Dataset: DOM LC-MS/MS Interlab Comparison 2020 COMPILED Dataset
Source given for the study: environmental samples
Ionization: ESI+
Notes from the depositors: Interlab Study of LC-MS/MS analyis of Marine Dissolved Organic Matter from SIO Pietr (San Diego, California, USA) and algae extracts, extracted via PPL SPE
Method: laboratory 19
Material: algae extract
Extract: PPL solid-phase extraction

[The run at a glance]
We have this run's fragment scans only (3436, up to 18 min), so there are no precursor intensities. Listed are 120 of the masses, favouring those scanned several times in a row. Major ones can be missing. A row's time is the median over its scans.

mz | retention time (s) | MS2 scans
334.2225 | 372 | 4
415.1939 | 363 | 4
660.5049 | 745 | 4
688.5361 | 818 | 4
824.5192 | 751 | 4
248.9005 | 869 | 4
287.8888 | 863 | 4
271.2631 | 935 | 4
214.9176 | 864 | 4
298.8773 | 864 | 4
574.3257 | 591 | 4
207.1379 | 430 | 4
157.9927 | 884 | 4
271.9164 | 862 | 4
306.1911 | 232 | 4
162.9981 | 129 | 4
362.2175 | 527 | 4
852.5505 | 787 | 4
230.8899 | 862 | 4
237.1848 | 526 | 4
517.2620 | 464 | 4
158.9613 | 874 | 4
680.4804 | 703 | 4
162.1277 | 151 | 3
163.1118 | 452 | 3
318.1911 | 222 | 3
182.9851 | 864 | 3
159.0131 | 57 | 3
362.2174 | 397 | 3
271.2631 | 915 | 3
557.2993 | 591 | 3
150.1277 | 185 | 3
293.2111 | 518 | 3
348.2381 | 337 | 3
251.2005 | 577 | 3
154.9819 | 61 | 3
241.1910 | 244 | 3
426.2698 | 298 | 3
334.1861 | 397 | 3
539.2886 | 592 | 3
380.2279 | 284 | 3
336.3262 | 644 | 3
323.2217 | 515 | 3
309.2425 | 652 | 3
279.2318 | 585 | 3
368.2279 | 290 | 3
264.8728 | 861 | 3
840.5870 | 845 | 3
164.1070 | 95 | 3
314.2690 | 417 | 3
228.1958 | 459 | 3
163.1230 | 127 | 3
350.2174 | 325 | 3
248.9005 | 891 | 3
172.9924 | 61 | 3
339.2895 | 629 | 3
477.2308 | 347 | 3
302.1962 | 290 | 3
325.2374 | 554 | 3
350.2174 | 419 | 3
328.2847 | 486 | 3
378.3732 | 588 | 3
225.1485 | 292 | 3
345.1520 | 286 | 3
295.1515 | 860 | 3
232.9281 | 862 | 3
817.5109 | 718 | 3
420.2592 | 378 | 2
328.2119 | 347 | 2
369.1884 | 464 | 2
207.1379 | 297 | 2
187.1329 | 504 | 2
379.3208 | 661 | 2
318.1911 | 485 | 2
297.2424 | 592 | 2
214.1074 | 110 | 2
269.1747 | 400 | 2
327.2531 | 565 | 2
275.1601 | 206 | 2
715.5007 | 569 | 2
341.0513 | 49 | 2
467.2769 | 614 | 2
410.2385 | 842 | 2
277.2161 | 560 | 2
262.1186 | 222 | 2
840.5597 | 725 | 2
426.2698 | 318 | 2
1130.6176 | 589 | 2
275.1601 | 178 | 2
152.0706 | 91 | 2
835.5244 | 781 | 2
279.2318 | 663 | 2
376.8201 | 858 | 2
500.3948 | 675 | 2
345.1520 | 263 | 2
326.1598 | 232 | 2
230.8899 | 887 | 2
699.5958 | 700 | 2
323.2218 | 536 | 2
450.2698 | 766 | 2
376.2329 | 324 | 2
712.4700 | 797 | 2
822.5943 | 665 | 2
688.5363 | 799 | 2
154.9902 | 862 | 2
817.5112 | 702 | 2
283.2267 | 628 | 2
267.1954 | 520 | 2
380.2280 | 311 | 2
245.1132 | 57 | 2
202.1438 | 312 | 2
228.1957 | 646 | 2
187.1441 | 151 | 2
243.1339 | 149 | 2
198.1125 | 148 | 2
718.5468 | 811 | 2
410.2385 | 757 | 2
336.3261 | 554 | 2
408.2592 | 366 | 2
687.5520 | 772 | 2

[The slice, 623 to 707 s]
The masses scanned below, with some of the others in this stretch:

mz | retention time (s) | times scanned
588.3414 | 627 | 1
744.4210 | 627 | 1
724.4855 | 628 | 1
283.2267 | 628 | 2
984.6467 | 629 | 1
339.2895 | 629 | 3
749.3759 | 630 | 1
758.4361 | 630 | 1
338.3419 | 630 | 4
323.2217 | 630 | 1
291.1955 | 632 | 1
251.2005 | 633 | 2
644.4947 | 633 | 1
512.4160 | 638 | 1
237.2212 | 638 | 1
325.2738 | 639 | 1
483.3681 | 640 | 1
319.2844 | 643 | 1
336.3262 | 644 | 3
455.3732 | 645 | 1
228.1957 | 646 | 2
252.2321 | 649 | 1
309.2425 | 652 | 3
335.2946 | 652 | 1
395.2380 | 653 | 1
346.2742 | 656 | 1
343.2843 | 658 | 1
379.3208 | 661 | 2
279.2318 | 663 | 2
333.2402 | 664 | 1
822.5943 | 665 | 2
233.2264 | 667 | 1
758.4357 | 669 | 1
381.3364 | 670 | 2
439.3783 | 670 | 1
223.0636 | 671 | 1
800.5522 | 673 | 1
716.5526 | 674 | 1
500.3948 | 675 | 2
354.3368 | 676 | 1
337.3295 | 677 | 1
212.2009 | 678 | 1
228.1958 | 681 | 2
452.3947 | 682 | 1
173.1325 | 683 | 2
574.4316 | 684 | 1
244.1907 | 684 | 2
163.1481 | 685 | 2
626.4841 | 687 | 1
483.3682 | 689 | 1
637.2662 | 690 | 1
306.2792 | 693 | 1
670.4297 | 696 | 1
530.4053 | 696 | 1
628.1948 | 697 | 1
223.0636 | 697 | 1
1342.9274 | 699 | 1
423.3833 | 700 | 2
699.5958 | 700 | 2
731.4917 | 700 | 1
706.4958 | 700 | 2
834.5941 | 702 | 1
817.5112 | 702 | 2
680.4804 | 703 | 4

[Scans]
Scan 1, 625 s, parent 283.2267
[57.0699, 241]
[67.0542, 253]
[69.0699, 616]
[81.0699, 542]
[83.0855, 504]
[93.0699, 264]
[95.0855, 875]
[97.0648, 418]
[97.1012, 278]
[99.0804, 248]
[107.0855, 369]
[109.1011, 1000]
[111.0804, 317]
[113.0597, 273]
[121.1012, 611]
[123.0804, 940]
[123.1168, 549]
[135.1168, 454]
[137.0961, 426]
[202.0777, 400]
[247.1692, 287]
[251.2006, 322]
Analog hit: FA 16:1 | [M+H-H2O]+ | delta +46.0055 | +CH2O2. That gives C17H31O3+. The formula is firmer than the structure.

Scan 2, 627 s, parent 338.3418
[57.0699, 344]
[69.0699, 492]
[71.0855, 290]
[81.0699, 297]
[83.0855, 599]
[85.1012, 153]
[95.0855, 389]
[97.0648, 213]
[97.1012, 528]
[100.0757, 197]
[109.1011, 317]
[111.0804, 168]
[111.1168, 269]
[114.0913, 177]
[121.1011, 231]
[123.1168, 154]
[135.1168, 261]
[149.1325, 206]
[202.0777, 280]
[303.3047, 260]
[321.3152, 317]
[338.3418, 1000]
C22H44NO+; most likely C22H43NO as [M+H]+. No structure assigned. Estimated probability 0.94. Likely class: Fatty Acyls.

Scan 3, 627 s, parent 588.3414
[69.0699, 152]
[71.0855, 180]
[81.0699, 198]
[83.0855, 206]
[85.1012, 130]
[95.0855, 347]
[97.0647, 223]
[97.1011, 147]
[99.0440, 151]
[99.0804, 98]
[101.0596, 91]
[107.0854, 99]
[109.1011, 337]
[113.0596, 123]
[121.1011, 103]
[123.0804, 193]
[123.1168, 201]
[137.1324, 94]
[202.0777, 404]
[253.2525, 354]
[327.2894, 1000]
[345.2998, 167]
A weak lead: SQMG 17:0, C26H50O11S, [M+NH4]+. A better scan would help confirm this. Estimated probability 0.77.

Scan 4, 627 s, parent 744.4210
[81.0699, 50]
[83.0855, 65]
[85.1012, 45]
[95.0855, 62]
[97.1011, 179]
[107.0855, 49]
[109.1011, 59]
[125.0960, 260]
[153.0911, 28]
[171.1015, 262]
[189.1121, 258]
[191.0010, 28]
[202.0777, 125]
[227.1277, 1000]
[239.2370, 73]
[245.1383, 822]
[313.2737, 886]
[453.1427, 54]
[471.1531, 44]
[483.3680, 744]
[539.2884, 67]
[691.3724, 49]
A weak lead: SQDG 25:1;O2, C34H62O14S, [M+NH4]+. Estimated probability 0.90.

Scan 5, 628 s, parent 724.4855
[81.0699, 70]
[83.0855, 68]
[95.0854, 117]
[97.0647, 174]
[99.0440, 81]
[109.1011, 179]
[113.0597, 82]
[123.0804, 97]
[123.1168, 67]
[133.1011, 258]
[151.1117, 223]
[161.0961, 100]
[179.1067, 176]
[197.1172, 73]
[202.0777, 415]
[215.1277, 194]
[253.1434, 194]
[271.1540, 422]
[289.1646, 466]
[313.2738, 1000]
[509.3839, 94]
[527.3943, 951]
Fragments: 527.3943 C30H55O7+, 313.2738 C19H37O3+, 289.1646 C14H25O6+, 271.1540 C14H23O5+. A weak lead: MGDG 27:1;O3, C36H66O13, [M+NH4]+. Estimated probability 0.87.

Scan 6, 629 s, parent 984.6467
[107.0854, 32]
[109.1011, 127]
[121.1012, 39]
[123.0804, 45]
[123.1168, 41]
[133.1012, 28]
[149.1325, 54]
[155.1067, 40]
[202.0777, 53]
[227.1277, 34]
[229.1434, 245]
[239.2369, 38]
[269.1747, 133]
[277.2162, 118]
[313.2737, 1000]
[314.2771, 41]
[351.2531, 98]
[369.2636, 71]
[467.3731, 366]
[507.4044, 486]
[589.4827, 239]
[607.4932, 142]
By mass alone: 149.1325 C11H17+, 109.1011 C8H13+.

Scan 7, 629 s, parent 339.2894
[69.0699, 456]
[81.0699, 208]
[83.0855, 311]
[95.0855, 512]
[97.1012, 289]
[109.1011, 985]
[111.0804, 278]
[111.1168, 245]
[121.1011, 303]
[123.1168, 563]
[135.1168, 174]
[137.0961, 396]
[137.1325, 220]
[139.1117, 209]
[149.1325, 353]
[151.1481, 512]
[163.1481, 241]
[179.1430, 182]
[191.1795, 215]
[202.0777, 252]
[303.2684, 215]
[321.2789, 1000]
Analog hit: FA 18:2;O | [M+H]+ | delta +42.0470 | +C3H6. Likely C21H38O3, observed as [M+H]+. The link is tentative.

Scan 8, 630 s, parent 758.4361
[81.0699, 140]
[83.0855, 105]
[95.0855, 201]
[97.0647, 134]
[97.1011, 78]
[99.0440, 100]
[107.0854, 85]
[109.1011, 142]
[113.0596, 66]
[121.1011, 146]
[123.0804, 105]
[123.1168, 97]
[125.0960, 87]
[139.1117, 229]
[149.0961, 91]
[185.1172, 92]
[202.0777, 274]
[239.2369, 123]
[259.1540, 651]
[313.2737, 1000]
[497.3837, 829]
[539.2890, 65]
Ion formula probably C35H68NO14S+. This ion alone may not settle the call. Estimated probability 0.68.

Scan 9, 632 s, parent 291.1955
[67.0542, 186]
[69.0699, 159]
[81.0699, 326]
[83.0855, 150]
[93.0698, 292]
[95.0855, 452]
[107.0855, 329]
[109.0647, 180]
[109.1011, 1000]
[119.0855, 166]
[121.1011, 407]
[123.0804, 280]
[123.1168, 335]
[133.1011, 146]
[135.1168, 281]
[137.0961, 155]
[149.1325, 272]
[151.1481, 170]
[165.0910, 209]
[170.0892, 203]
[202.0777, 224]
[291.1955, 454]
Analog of FA 18:4; mass difference +13.9793, +O -H2. That gives C18H26O3 ([M+H]+). The formula is firmer than the structure.

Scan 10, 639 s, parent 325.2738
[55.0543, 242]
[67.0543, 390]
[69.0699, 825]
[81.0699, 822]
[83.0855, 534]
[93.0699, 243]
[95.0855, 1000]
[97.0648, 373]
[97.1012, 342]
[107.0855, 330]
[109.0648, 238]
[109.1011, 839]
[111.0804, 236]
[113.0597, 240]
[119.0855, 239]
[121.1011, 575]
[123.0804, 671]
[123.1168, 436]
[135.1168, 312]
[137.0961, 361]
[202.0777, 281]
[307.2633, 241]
Fragments: 109.1011 C8H13+, 95.0855 C7H11+, 69.0699 C5H9+. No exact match. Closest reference: FA 18:2 ([M+H]+ 281.2475), shifted by +44.0262 (+C2H4O). That gives C20H36O3 ([M+H]+). The scaffold is a hypothesis.

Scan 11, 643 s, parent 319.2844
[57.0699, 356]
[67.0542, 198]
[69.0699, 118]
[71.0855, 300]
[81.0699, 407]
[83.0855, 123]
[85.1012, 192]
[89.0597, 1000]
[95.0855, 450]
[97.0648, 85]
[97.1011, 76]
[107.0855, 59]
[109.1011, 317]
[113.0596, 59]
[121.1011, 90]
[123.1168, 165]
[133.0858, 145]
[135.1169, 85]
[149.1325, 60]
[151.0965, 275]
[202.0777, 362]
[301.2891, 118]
C18H39O4+; most likely C18H38O4 as [M+H]+. No structure assigned. Estimated probability 0.94.
Structure candidates for C18H38O4 [M+H]+, most likely first: Triethylene Glycol Monododecyl Ether, CCCCCCCCCCCCOCCOCCOCCO: 0.20 | other: 0.80

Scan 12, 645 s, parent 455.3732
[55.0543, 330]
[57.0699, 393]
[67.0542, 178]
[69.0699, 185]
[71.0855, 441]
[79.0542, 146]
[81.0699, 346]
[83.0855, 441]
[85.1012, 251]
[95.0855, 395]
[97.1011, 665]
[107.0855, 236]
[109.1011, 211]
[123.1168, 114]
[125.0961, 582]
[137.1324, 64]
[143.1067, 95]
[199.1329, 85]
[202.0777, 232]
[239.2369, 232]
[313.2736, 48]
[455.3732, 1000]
Ion formula probably C27H51O5+. Estimated probability 0.88. Likely class: Glycerolipids.

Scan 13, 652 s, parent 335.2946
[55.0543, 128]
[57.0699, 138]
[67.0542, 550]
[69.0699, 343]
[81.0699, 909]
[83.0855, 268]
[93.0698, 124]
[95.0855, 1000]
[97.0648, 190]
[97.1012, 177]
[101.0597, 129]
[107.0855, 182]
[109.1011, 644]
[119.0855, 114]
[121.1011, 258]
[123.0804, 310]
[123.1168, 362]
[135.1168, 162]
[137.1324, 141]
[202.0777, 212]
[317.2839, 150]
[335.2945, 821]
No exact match. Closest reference: FA 18:2;O ([M+H-H2O]+ 279.2319), shifted by +56.0626 (+C4H8). Ion formula C22H39O2+. Most simply C4H8 more (longer chain), position undetermined. The scaffold is a hypothesis.

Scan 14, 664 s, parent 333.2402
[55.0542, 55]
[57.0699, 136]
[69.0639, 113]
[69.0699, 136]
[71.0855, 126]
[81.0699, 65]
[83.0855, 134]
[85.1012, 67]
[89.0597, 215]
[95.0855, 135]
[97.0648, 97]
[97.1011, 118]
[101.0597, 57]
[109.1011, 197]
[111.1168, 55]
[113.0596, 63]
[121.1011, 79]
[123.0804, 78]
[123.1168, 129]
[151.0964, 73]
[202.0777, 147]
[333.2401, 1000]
Ion formula C19H34NaO3+; adduct and structure open. This ion alone may not settle the call. Estimated probability 0.95.

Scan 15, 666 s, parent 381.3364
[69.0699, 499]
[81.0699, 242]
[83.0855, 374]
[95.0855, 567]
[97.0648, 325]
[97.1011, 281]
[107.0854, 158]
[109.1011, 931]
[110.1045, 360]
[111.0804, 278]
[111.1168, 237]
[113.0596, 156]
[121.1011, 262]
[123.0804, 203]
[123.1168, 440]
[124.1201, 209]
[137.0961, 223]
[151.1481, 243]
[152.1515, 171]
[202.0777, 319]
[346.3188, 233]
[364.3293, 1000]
Assigned ions: 109.1011 C8H13+, 95.0855 C7H11+. C24H45O3+; most likely C24H44O3 as [M+H]+. No structure assigned. Estimated probability 0.82.

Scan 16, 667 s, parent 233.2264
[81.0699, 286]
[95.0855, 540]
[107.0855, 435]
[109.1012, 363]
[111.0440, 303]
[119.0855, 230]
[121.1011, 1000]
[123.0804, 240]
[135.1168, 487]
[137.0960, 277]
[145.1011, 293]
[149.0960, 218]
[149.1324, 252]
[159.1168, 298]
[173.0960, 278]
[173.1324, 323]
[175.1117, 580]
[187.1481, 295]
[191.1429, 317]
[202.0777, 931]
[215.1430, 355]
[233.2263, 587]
Ion formula probably C17H29+.

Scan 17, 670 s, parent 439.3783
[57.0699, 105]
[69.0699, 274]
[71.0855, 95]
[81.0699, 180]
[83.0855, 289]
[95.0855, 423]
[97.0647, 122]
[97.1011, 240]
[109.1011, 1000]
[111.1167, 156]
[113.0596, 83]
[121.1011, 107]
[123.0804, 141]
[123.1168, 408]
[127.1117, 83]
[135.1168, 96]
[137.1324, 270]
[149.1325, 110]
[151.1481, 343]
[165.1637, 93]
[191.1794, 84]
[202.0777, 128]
C27H51O4+; most likely C27H50O4 as [M+H]+. No structure assigned. Estimated probability 0.82.

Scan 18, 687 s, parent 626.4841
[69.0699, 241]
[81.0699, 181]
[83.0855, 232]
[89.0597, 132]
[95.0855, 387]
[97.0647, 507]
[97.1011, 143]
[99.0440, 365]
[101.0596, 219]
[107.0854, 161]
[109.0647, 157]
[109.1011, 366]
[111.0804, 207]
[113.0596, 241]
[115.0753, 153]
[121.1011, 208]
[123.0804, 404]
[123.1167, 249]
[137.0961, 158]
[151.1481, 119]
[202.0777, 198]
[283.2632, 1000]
Ion formula probably C32H68NO10+. This spectrum alone may not be enough to confirm it. Estimated probability 0.67.

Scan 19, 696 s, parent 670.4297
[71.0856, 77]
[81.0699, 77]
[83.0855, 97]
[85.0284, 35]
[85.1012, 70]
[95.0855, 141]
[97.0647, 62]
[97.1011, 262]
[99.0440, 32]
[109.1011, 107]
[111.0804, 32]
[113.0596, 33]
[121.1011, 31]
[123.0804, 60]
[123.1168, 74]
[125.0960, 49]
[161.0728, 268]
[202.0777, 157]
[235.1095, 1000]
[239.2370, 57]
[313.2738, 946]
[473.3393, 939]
Ranked ion formulas (unconfirmed): C32H65NO11P+, score 0.76. If C32H65NO11P+: peaks explained: 473.3393 C26H50O5P+, 313.2738 C19H37O3+, 235.1095 C10H20O4P+.

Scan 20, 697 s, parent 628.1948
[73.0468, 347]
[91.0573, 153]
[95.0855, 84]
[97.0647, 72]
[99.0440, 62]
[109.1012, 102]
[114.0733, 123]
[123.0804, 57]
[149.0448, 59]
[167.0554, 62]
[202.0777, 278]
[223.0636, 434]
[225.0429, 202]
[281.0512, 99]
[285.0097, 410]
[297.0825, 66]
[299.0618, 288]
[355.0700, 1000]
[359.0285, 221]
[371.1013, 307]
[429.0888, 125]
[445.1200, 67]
Reads as siloxane background ion. Estimated probability 0.95.

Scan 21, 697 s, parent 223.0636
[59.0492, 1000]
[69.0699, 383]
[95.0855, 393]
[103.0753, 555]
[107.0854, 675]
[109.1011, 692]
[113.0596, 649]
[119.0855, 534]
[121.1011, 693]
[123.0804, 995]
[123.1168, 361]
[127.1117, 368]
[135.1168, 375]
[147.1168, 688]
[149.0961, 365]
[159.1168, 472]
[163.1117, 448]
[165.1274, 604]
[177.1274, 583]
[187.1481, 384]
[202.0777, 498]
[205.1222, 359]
By mass alone: 119.0855 C9H11+, 113.0596 C6H9O2+, 107.0854 C8H11+, 103.0753 C5H11O2+, 59.0492 C3H7O+.

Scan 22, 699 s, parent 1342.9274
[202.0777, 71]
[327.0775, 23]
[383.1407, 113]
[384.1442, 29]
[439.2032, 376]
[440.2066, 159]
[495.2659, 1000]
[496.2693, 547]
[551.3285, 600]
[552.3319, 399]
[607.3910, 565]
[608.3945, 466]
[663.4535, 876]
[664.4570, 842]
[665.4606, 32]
Ion formula C84H130NO8P2+; adduct and structure open. This ion alone may not settle the call. Much of the strong signal is not assigned to this ion.

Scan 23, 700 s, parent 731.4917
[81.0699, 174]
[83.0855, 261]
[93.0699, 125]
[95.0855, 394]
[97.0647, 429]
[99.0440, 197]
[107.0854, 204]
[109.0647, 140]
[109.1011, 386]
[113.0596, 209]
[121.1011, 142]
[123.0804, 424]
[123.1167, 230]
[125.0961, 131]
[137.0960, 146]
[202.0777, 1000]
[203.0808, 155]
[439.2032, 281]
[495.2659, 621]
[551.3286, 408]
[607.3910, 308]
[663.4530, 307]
By mass alone: 113.0596 C6H9O2+, 109.1011 C8H13+, 97.0647 C6H9O+, 95.0855 C7H11+, 83.0855 C6H11+.

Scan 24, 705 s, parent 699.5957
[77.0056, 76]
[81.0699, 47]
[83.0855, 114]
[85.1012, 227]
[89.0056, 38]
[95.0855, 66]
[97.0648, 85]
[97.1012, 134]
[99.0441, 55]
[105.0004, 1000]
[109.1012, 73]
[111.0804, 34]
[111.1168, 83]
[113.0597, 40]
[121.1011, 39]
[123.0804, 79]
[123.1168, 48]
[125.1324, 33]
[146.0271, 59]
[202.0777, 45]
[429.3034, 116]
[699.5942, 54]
Ion formula probably C42H83O5S+. Estimated probability 0.58.
Structure candidates for C42H82O5S [M+H]+, most likely first: octadecyl 3-(3-octadecoxy-3-oxopropyl)sulfinylpropanoate, CCCCCCCCCCCCCCCCCCOC(=O)CCS(=O)CCC(=O)OCCCCCCCCCCCCCCCCCC: 0.23 | CC(C)CCCCCCCCCCCCCCCOC(=O)CC[S+]([O-])CCC(=O)OCCCCCCCCCCCCCCCC(C)C (in silico): 0.03 | other: 0.74

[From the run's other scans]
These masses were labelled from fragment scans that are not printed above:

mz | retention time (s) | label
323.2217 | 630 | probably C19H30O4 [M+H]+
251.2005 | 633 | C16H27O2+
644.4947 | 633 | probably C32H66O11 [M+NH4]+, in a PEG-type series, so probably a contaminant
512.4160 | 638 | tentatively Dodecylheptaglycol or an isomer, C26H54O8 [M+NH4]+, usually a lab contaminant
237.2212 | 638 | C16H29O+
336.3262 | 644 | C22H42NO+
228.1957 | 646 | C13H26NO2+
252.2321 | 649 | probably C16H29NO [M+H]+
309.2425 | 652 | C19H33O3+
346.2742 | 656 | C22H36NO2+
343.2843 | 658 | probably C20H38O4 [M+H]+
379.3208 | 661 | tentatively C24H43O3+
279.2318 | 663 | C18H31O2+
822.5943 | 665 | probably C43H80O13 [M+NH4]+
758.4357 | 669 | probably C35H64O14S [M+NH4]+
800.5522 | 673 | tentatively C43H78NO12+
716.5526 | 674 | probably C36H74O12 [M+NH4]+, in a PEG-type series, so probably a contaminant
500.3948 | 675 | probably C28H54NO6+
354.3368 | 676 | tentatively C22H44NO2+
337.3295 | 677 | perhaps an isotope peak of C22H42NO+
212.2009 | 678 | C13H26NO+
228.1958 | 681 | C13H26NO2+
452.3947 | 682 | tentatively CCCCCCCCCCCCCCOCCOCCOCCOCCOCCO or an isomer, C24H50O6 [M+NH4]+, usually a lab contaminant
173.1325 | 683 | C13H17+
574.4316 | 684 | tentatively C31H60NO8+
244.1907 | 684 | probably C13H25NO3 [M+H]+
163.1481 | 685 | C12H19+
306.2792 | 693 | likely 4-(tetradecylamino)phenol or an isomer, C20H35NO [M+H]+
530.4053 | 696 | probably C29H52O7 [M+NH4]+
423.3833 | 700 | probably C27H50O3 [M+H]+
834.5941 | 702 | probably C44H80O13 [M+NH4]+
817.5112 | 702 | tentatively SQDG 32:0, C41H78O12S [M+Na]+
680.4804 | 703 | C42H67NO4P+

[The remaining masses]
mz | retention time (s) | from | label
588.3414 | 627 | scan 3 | tentatively SQMG 17:0, C26H50O11S [M+NH4]+
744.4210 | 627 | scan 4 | tentatively SQDG 25:1;O2, C34H62O14S [M+NH4]+
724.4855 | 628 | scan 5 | tentatively MGDG 27:1;O3, C36H66O13 [M+NH4]+
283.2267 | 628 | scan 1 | C17H31O3+
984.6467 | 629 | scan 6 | unassigned
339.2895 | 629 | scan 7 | probably C21H38O3 [M+H]+
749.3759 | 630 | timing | probably [M+Na]+ of the molecule that gives 744.4210 (tentatively SQDG 25:1;O2)
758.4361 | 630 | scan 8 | tentatively C35H68NO14S+
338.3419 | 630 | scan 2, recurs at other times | probably C22H43NO [M+H]+ (perhaps background, or a peak's tail)
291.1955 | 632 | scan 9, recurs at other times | probably C18H26O3 [M+H]+ (perhaps background, or a peak's tail)
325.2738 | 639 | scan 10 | probably C20H36O3 [M+H]+
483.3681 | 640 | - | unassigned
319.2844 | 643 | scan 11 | probably C18H38O4 [M+H]+
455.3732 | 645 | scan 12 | tentatively C27H51O5+
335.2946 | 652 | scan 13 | C22H39O2+
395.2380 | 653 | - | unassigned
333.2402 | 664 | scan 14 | probably C19H34NaO3+
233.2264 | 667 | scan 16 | tentatively C17H29+
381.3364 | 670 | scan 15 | probably C24H44O3 [M+H]+
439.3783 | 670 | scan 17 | probably C27H50O4 [M+H]+
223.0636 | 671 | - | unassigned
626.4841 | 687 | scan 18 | tentatively C32H68NO10+
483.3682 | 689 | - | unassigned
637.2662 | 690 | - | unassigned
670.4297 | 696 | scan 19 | unassigned
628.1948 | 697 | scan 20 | probably a siloxane background ion
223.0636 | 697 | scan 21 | unassigned
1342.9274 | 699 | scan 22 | probably C84H130NO8P2+ (the spectrum may be mixed)
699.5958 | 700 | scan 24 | tentatively C42H83O5S+
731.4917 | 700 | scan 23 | unassigned
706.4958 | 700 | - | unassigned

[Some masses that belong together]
- At 627 s, 2 masses probably come from one molecule, tentatively SQDG 25:1;O2 (C34H62O14S): 744.4210 [M+NH4]+ and 749.3759 [M+Na]+.